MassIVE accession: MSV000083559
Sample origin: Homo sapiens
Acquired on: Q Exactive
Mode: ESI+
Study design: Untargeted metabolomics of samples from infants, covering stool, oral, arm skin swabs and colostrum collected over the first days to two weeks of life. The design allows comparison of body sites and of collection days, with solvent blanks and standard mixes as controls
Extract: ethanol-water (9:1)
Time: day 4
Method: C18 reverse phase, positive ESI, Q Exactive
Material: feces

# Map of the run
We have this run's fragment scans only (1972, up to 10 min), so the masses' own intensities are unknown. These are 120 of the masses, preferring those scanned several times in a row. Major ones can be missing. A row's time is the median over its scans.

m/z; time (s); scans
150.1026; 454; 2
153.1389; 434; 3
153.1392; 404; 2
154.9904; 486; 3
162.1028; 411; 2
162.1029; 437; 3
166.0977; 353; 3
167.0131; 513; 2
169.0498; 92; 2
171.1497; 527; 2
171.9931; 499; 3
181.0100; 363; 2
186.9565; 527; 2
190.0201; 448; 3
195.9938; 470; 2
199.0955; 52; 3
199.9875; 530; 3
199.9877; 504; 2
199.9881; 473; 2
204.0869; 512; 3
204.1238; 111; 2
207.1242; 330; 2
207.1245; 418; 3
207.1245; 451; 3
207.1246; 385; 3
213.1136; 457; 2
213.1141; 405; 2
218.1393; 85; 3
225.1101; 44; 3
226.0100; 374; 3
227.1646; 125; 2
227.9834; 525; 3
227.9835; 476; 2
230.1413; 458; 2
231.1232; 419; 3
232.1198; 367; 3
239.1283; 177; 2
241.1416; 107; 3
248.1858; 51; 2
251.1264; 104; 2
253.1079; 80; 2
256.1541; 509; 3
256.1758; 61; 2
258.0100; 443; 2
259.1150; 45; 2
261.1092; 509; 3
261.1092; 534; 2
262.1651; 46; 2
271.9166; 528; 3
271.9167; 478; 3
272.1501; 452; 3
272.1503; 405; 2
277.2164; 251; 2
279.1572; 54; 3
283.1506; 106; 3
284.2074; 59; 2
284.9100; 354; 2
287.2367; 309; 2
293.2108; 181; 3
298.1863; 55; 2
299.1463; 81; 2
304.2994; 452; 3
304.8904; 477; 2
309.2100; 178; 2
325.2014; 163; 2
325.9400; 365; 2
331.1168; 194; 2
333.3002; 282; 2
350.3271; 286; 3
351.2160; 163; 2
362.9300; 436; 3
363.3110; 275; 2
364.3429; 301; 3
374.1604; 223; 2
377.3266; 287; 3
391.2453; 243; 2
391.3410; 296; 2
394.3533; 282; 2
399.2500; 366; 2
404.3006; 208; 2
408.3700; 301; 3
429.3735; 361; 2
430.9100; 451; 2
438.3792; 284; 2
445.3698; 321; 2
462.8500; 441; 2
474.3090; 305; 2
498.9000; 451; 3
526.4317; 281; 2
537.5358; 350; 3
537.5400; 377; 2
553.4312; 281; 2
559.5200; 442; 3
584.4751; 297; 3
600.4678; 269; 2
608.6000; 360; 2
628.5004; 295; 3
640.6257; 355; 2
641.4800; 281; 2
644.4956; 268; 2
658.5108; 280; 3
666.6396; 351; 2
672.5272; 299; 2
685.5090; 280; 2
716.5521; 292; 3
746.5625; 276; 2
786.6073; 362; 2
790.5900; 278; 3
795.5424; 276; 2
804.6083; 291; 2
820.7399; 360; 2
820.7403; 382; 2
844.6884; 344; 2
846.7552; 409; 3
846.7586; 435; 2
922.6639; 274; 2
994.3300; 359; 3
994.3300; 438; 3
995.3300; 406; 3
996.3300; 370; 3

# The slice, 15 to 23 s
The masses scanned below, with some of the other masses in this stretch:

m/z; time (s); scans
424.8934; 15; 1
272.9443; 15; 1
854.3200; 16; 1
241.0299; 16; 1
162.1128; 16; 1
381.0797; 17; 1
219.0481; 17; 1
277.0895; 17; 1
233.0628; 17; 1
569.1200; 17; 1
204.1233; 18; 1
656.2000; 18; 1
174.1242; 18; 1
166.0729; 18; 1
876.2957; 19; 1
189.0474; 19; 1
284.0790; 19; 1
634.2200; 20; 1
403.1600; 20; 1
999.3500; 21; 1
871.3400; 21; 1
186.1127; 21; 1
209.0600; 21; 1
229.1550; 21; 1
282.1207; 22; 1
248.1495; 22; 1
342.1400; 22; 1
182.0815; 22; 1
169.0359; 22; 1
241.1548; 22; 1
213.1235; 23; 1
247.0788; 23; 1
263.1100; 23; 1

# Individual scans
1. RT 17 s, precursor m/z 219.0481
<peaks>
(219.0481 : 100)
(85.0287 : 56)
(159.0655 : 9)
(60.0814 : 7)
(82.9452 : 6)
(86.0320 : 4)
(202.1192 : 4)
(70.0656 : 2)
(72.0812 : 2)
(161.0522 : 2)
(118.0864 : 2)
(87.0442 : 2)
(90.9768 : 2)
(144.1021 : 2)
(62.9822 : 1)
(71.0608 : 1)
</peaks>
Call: Ion C6H12NaO7+, likely [M+Na]+ of C6H12O7; structure open.
Candidates for C6H12O7 [M+Na]+, with the chance of each:
5% 6-hydroperoxycyclohexane-1,2,3,4,5-pentol, OOC1C(O)C(O)C(O)C(O)C1O
5% 6-(hydroperoxymethyl)oxane-2,3,4,5-tetrol, OOCC1OC(O)C(O)C(O)C1O
5% 1-(dioxiran-3-yl)pentane-1,2,3,4,5-pentol, OCC(O)C(O)C(O)C(O)C1OO1
3% 2-hydroperoxy-6-(hydroxymethyl)oxane-3,4,5-triol, OCC1OC(OO)C(O)C(O)C1O
82% none of these
Peaks:
85.0287 C4H5O2+
219.0481 C6H12NaO7+ (precursor)

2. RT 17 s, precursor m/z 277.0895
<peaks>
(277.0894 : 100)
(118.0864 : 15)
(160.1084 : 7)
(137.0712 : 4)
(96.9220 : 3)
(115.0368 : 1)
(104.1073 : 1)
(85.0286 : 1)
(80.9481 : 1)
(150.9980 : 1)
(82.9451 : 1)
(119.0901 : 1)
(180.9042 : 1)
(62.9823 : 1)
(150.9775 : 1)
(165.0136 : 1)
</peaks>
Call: The ion is C9H18NaO8+. This scan alone may not settle the call.

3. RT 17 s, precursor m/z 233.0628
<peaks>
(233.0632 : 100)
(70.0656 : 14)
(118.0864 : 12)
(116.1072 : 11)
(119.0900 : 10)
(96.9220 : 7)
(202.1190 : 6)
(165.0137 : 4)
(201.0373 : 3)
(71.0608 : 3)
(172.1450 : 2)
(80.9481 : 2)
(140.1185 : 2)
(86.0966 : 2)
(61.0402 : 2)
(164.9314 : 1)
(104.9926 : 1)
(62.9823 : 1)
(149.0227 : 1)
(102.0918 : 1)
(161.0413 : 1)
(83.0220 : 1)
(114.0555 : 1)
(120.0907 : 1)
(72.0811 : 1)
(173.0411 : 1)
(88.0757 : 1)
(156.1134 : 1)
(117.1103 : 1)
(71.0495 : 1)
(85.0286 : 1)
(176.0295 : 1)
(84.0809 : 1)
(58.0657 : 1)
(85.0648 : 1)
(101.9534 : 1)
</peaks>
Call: Losses from the precursor: CH4O to 201.0373. Fragments with one fitting formula: 71.0495 C4H7O+. No confident formula. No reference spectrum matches.

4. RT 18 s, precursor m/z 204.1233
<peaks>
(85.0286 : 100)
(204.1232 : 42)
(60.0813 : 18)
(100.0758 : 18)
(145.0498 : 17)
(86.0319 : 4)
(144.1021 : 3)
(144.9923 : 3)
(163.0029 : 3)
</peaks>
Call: Putatively Acetylcarnitine (C9H18NO4, [M]+): CC(=O)OC(CC(=O)O)C[N+](C)(C)C Regioisomers cannot be ruled out by MS2.
Peaks:
60.0813 C3H10N+ protonated trimethylamine
85.0286 C4H5O2+ acylcarnitine marker
144.1021 C7H14NO2+ loss of C2H4O2
145.0498 C6H9O4+ (piece *CC(CC(=O)O)OC(C)=O)
204.1232 C9H18NO4+ (precursor)

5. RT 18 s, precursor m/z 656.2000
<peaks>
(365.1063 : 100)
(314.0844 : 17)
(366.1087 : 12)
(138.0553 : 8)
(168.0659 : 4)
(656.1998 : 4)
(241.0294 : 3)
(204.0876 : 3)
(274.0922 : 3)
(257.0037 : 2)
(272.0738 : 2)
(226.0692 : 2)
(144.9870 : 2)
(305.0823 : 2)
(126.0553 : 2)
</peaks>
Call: Glycan 3'-Sialyllactose, CC(=O)NC1C(O)CC(OC2C(O)C(CO)OC(OC3C(CO)OC(O)C(O)C3O)C2O)(C(=O)O)OC1C(O)C(O)CO or a close isomer (C23H39NO19, [M+Na]+). Class: Organooxygen compounds.
Candidates for C23H39NO19 [M+Na]+, with the chance of each:
5% Glycan 3'-Sialyllactose, CC(=O)NC1C(O)CC(OC2C(O)C(CO)OC(OC3C(CO)OC(O)C(O)C3O)C2O)(C(=O)O)OC1C(O)C(O)CO
5% CC(=O)NC1C(O)CC(OCC2OC(OC(C(O)CO)C(O)C(O)C=O)C(O)C(O)C2O)(C(=O)O)OC1C(O)C(O)CO
4% CC(=O)NC1C(O)CC(OC2C(CO)OC(OC3C(CO)OC(O)C(O)C3O)C(O)C2O)(C(=O)O)OC1C(O)C(O)CO
3% CC(=O)NC1C(O)CC(OC2C(O)C(CO)OC(OCC3OC(O)C(O)C(O)C3O)C2O)(C(=O)O)OC1C(O)C(O)CO
83% none of these
Peaks:
138.0553 C7H8NO2+
314.0844 C11H17NNaO8+
365.1063 C12H22NaO11+
656.1998 C23H39NNaO19+ (precursor)

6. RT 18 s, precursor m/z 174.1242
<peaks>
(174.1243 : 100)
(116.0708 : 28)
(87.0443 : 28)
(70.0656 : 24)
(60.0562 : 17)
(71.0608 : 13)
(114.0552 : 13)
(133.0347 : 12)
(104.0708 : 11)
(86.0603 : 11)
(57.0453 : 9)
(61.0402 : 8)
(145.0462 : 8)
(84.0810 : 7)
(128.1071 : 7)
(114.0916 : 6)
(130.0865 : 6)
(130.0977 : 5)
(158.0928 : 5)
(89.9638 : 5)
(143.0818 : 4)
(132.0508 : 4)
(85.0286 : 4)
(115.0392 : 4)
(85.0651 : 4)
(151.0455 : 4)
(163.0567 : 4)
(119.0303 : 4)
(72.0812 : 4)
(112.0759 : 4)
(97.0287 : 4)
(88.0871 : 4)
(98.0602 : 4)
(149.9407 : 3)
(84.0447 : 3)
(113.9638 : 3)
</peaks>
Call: Ion C7H16N3O2+, likely [M+H]+ of C7H15N3O2; structure open. Class: Carboxylic acids and derivatives.
Candidates for C7H15N3O2 [M+H]+, with the chance of each:
11% NIO, CC(=N)NCCCC(N)C(=O)O
89% none of these
Peaks:
57.0453 C2H5N2+ loss of C5H11NO2
70.0656 C4H8N+ loss of C3H8N2O2
71.0608 C3H7N2+ loss of C4H9NO2
72.0812 C4H10N+ loss of C3H6N2O2
84.0447 C4H6NO+ loss of C3H10N2O
84.0810 C5H10N+ loss of C2H6N2O2
85.0286 C4H5O2+ loss of C3H11N3
85.0651 C5H9O+ loss of C2H7N3O
86.0603 C4H8NO+ loss of C3H8N2O
87.0443 C4H7O2+ loss of C3H9N3
88.0871 C3H10N3+ loss of C4H6O2
98.0602 C5H8NO+ loss of C2H8N2O
104.0708 C4H10NO2+ loss of C3H6N2
112.0759 C6H10NO+ loss of CH6N2O
114.0552 C5H8NO2+ loss of C2H8N2
114.0916 C6H12NO+ loss of CH4N2O
116.0708 C5H10NO2+ loss of C2H6N2
130.0865 C6H12NO2+ loss of CH4N2
130.0977 C5H12N3O+ loss of C2H4O
143.0818 C6H11N2O2+ loss of CH5N
158.0928 C6H12N3O2+ loss of CH4
174.1243 C7H16N3O2+ (precursor)

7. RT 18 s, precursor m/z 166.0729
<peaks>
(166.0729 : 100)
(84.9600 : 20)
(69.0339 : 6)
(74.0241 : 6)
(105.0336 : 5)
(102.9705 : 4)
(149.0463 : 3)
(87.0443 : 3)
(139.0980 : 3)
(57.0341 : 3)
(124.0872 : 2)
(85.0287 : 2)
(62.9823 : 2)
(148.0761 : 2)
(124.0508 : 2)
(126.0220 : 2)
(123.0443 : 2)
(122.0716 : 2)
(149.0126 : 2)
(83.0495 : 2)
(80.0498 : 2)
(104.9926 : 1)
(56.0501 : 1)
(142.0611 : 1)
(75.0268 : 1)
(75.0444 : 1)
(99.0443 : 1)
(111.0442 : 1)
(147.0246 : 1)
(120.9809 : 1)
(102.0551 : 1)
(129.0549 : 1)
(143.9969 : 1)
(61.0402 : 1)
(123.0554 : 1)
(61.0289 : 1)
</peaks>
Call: The ion is C6H8N5O+. This scan alone may not settle the call.

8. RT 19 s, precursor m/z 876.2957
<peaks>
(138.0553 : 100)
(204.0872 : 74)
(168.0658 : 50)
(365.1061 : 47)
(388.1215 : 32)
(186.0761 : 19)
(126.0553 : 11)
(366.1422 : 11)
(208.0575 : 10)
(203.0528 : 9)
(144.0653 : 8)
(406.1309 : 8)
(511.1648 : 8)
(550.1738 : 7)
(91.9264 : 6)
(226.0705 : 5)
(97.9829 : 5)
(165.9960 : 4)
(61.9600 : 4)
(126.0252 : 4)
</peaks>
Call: Ion C32H55NNaO25+, likely [M+Na]+ of C32H55NO25; structure open. Class: Organooxygen compounds.
Candidates for C32H55NO25 [M+Na]+, with the chance of each:
7% Lacto-N-fucopentaose V, CC(=O)NC1C(OC2C(O)C(CO)OC(OC(C(O)CO)C(OC3OC(C)C(O)C(O)C3O)C(O)C=O)C2O)OC(CO)C(O)C1OC1OC(CO)C(O)C(O)C1O
4% CC(=O)NC1C(OC2C(O)C(CO)OC(OC3C(CO)OC(OC4OC(C)C(O)C(O)C4O)C(O)C3O)C2O)OC(CO)C(O)C1OC1OC(CO)C(O)C(O)C1O
4% CC(=O)NC1C(OC2C(O)C(CO)OC(OC3C(CO)OC(O)C(O)C3OC3OC(C)C(O)C(O)C3O)C2O)OC(CO)C(O)C1OC1OC(CO)C(O)C(O)C1O
4% Lacto-N-fucopentaose-2, CC(=O)NC1C(OC2C(O)C(CO)OC(OC(C(O)CO)C(O)C(O)C=O)C2O)OC(CO)C(OC2OC(C)C(O)C(O)C2O)C1OC1OC(CO)C(O)C(O)C1O
81% none of these
Peaks:
126.0553 C6H8NO2+
138.0553 C7H8NO2+
144.0653 C6H10NO3+
168.0658 C8H10NO3+
186.0761 C8H12NO4+
203.0528 C6H12NaO6+
204.0872 C8H14NO5+
208.0575 C8H11NNaO4+
226.0705 C10H12NO5+
365.1061 C12H22NaO11+
366.1422 C14H24NO10+
388.1215 C14H23NNaO10+
550.1738 C20H33NNaO15+

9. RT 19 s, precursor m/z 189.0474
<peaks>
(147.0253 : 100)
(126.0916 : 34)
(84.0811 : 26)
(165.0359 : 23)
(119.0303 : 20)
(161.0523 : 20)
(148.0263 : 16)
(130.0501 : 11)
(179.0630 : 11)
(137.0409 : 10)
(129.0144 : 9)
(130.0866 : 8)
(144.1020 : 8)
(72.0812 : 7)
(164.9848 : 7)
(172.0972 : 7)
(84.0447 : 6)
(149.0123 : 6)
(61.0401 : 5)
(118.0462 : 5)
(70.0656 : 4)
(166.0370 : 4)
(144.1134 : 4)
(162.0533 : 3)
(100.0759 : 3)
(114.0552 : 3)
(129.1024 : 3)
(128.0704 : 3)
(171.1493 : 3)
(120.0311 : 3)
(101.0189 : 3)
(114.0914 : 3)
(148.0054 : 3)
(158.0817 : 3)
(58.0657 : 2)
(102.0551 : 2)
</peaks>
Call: Losses from the precursor: CO to 161.0523. Fragments with one fitting formula: 130.0501 C5H8NO3+. No confident formula. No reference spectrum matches.

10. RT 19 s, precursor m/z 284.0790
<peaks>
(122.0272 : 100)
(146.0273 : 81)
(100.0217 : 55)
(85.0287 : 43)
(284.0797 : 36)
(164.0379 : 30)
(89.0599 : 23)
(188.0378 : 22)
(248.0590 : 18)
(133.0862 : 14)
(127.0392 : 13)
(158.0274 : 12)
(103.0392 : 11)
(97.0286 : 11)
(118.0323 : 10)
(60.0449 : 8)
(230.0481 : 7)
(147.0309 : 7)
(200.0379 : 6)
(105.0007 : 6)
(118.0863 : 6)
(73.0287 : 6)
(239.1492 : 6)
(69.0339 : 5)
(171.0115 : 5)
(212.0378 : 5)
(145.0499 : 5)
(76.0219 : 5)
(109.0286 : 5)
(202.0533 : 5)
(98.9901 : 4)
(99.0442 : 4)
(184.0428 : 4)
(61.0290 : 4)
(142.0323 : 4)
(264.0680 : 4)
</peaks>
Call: Ion C9H18NO7S+, likely [M+H]+ of C9H17NO7S; structure open.
Candidates for C9H17NO7S [M+H]+, with the chance of each:
16% O=C(O)C1CSC(C(O)C(O)C(O)C(O)CO)N1
4% O=C(O)C(CS)NC1OC(CO)C(O)C(O)C1O
4% O=CC(NC(CS)C(=O)O)C(O)C(O)C(O)CO
76% none of these
Peaks:
60.0449 C2H6NO+
69.0339 C4H5O+
73.0287 C3H5O2+
76.0219 C2H6NS+
85.0287 C4H5O2+ loss of C5H13NO5S
89.0599 C4H9O2+ loss of C5H9NO5S
97.0286 C5H5O2+
98.9901 C4H3OS+
99.0442 C5H7O2+ loss of C4H11NO5S
100.0217 C4H6NS+ loss of C5H12O7
103.0392 C4H7O3+ loss of C5H11NO4S
105.0007 C3H5O2S+ loss of C6H13NO5
109.0286 C6H5O2+
118.0323 C4H8NOS+ loss of C5H10O6
118.0863 C5H12NO2+ loss of C4H6O5S
122.0272 C3H8NO2S+ loss of C6H10O5
127.0392 C6H7O3+
133.0862 C6H13O3+ loss of C3H5NO4S
145.0499 C6H9O4+ loss of C3H9NO3S
146.0273 C5H8NO2S+ loss of C4H10O5
158.0274 C6H8NO2S+
164.0379 C5H10NO3S+ loss of C4H8O4
171.0115 C7H7O3S+
188.0378 C7H10NO3S+
200.0379 C8H10NO3S+
202.0533 C8H12NO3S+
212.0378 C9H10NO3S+
230.0481 C9H12NO4S+ loss of 3 H2O
248.0590 C9H14NO5S+ loss of 2 H2O
284.0797 C9H18NO7S+ (precursor)

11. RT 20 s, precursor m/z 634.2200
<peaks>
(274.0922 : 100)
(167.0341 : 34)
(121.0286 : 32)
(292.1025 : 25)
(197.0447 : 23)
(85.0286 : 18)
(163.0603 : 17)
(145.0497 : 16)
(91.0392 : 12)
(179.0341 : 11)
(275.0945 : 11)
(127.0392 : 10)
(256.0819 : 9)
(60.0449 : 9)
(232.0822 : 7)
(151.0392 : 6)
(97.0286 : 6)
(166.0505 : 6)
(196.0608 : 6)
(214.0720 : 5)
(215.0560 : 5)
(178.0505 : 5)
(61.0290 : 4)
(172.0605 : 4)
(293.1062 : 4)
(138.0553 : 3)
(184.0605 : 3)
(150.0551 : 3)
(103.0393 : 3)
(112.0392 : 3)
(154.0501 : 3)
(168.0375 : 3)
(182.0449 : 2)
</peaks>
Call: Comes out with scan 5, and together they fit one molecule, C23H39NO19, as [M+Na]+ there and [M+H]+ here. That would make the ion C23H40NO19+.
Peaks:
60.0449 C2H6NO+
85.0286 C4H5O2+
91.0392 C3H7O3+
97.0286 C5H5O2+
121.0286 C7H5O2+
127.0392 C6H7O3+
145.0497 C6H9O4+
151.0392 C8H7O3+
163.0603 C6H11O5+
166.0505 C8H8NO3+
167.0341 C8H7O4+
178.0505 C9H8NO3+
179.0341 C9H7O4+
196.0608 C9H10NO4+
197.0447 C9H9O5+
214.0720 C9H12NO5+
215.0560 C9H11O6+
232.0822 C9H14NO6+
256.0819 C11H14NO6+
274.0922 C11H16NO7+
292.1025 C11H18NO8+

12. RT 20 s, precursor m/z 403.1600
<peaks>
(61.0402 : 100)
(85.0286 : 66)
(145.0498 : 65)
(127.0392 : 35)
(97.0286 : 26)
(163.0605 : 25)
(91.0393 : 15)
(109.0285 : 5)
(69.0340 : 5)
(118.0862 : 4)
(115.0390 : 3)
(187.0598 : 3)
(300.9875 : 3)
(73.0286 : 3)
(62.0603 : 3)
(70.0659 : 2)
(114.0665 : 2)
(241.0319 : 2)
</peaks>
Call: Fragments with one fitting formula: 91.0393 C3H7O3+, 85.0286 C4H5O2+. No confident formula. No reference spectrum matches.

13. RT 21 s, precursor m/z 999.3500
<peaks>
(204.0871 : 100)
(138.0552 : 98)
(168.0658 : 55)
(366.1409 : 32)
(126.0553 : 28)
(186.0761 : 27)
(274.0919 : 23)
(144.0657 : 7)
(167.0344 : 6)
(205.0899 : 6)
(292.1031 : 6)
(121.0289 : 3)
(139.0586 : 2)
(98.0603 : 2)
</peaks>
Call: [M+H]+ of C37H62N2O29; a weak lead is CC(=O)NC1C(OC2C(CO)OC(OC3C(CO)OC(O)C(O)C3O)C(O)C2O)OC(CO)C(OC2OC(CO)C(OC3(C(=O)O)CC(O)C(NC(C)=O)C(C(O)C(O)CO)O3)C(O)C2O)C1O or something close to it.
Peaks:
126.0553 C6H8NO2+
138.0552 C7H8NO2+
144.0657 C6H10NO3+
167.0344 C8H7O4+
168.0658 C8H10NO3+
186.0761 C8H12NO4+
204.0871 C8H14NO5+
274.0919 C11H16NO7+
292.1031 C11H18NO8+
366.1409 C14H24NO10+

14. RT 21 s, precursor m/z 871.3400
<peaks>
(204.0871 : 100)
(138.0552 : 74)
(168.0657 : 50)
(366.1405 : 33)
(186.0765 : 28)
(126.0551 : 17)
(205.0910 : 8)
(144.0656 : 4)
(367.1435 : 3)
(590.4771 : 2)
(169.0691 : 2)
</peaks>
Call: Elutes with scan 8, and the two masses fit one molecule, C32H55NO25, as [M+Na]+ there and [M+NH4]+ here. The ion is then C32H59N2O25+.
Candidates for C32H55NO25 [M+NH4]+, with the chance of each:
6% Lacto-N-fucopentaose-2, CC(=O)NC1C(OC2C(O)C(CO)OC(OC(C(O)CO)C(O)C(O)C=O)C2O)OC(CO)C(OC2OC(C)C(O)C(O)C2O)C1OC1OC(CO)C(O)C(O)C1O
5% CC(=O)NC1C(OC2C(O)C(CO)OC(OC(C(O)CO)C(O)C(O)C=O)C2O)OC(CO)C(OC2OC(CO)C(O)C(O)C2OC2OC(C)C(O)C(O)C2O)C1O
4% CC(=O)NC1C(OC2C(CO)OC(OC3C(CO)OC(O)C(O)C3O)C(O)C2O)OC(CO)C(OC2OC(CO)C(O)C(O)C2O)C1OC1OC(C)C(O)C(O)C1O
4% CC(=O)NC1C(OC2C(O)C(CO)OC(OC3C(CO)OC(O)C(O)C3O)C2O)OC(CO)C(OC2OC(CO)C(O)C(O)C2OC2OC(C)C(O)C(O)C2O)C1O
81% none of these
Peaks:
126.0551 C6H8NO2+
138.0552 C7H8NO2+
168.0657 C8H10NO3+
186.0765 C8H12NO4+
204.0871 C8H14NO5+
366.1405 C14H24NO10+

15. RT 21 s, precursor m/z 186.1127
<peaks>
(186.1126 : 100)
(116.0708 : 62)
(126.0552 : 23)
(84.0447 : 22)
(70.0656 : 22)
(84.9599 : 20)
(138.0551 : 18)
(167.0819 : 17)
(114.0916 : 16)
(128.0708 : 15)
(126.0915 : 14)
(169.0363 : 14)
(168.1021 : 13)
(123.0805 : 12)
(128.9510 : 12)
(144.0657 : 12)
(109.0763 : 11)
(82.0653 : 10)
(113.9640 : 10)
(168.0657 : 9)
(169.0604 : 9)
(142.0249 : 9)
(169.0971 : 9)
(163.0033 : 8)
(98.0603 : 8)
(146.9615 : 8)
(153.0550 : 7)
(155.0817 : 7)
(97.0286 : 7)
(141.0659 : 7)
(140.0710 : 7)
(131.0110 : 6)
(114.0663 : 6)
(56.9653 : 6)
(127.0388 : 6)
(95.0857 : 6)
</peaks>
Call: Ion C9H16NO3+, likely [M+H]+ of C9H15NO3; structure open.
Peaks:
70.0656 C4H8N+ loss of C5H8O3
82.0653 C5H8N+ loss of C4H8O3
84.0447 C4H6NO+ loss of C5H10O2
95.0857 C7H11+ loss of C2H5NO3
97.0286 C5H5O2+ loss of C4H11NO
98.0603 C5H8NO+ loss of C4H8O2
114.0916 C6H12NO+ loss of C3H4O2
116.0708 C5H10NO2+ loss of C4H6O
123.0805 C8H11O+ loss of CH5NO2
126.0552 C6H8NO2+ loss of C3H8O
126.0915 C7H12NO+ loss of C2H4O2
127.0388 C6H7O3+ loss of C3H9N
128.0708 C6H10NO2+ loss of C3H6O
138.0551 C7H8NO2+
140.0710 C7H10NO2+ loss of C2H6O
144.0657 C6H10NO3+ loss of C3H6
168.1021 C9H14NO2+ loss of H2O
186.1126 C9H16NO3+ (precursor)

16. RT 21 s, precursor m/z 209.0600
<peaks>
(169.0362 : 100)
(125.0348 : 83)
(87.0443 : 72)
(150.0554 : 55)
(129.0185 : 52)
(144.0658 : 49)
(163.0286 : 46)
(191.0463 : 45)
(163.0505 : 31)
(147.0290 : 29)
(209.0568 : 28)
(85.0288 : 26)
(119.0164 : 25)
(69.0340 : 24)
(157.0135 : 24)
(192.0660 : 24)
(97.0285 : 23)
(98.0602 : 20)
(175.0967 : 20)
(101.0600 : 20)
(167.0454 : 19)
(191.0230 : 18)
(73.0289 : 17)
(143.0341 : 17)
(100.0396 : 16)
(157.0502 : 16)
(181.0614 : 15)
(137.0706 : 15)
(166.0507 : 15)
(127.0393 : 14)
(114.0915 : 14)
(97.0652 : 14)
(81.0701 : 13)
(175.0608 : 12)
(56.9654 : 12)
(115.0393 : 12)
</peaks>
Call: Fragments with one fitting formula: 144.0658 C6H10NO3+, 115.0393 C5H7O3+, 101.0600 C5H9O2+, 100.0396 C4H6NO2+, 87.0443 C4H7O2+, 85.0288 C4H5O2+, 73.0289 C3H5O2+, 69.0340 C4H5O+. No confident formula. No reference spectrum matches.

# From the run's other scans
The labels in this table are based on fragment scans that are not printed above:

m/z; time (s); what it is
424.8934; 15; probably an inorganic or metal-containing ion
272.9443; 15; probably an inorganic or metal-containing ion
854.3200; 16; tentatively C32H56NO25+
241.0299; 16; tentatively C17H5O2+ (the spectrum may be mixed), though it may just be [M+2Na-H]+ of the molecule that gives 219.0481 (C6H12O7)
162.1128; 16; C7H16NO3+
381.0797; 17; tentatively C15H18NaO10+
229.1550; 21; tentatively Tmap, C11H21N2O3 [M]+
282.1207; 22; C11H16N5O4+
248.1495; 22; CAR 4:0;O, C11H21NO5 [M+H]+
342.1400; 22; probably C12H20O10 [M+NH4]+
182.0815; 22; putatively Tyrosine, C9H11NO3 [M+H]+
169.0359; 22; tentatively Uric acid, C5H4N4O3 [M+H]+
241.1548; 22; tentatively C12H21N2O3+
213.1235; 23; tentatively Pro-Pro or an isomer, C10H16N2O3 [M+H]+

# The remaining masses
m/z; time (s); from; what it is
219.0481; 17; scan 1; probably C6H12O7 [M+Na]+
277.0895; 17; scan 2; probably C9H18NaO8+
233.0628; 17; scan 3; unlabelled
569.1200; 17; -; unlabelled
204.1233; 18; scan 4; putatively Acetylcarnitine, C9H18NO4 [M]+
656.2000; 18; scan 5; Glycan 3'-Sialyllactose or an isomer, C23H39NO19 [M+Na]+
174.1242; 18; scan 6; probably C7H15N3O2 [M+H]+
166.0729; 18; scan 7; probably C6H8N5O+
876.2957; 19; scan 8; probably C32H55NO25 [M+Na]+
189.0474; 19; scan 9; unlabelled
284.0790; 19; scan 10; probably C9H17NO7S [M+H]+
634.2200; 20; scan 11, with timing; probably [M+H]+ of the molecule that gives 656.2000 (Glycan 3'-Sialyllactose or an isomer)
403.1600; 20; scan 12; unlabelled
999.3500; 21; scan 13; tentatively CC(=O)NC1C(OC2C(CO)OC(OC3C(CO)OC(O)C(O)C3O)C(O)C2O)OC(CO)C(OC2OC(CO)C(OC3(C(=O)O)CC(O)C(NC(C)=O)C(C(O)C(O)CO)O3)C(O)C2O)C1O or an isomer, C37H62N2O29 [M+H]+
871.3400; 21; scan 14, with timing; probably [M+NH4]+ of the molecule that gives 876.2957 (C32H55NO25)
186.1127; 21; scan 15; probably C9H15NO3 [M+H]+
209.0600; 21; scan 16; unlabelled
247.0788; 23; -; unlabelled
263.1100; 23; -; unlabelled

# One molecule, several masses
- At 18 s, 2 masses probably come from one molecule, Glycan 3'-Sialyllactose or an isomer (C23H39NO19): 656.2000 [M+Na]+ and 634.2200 [M+H]+.
- At 19 s, 2 masses probably come from one molecule, C32H55NO25: 876.2957 [M+Na]+ and 871.3400 [M+NH4]+.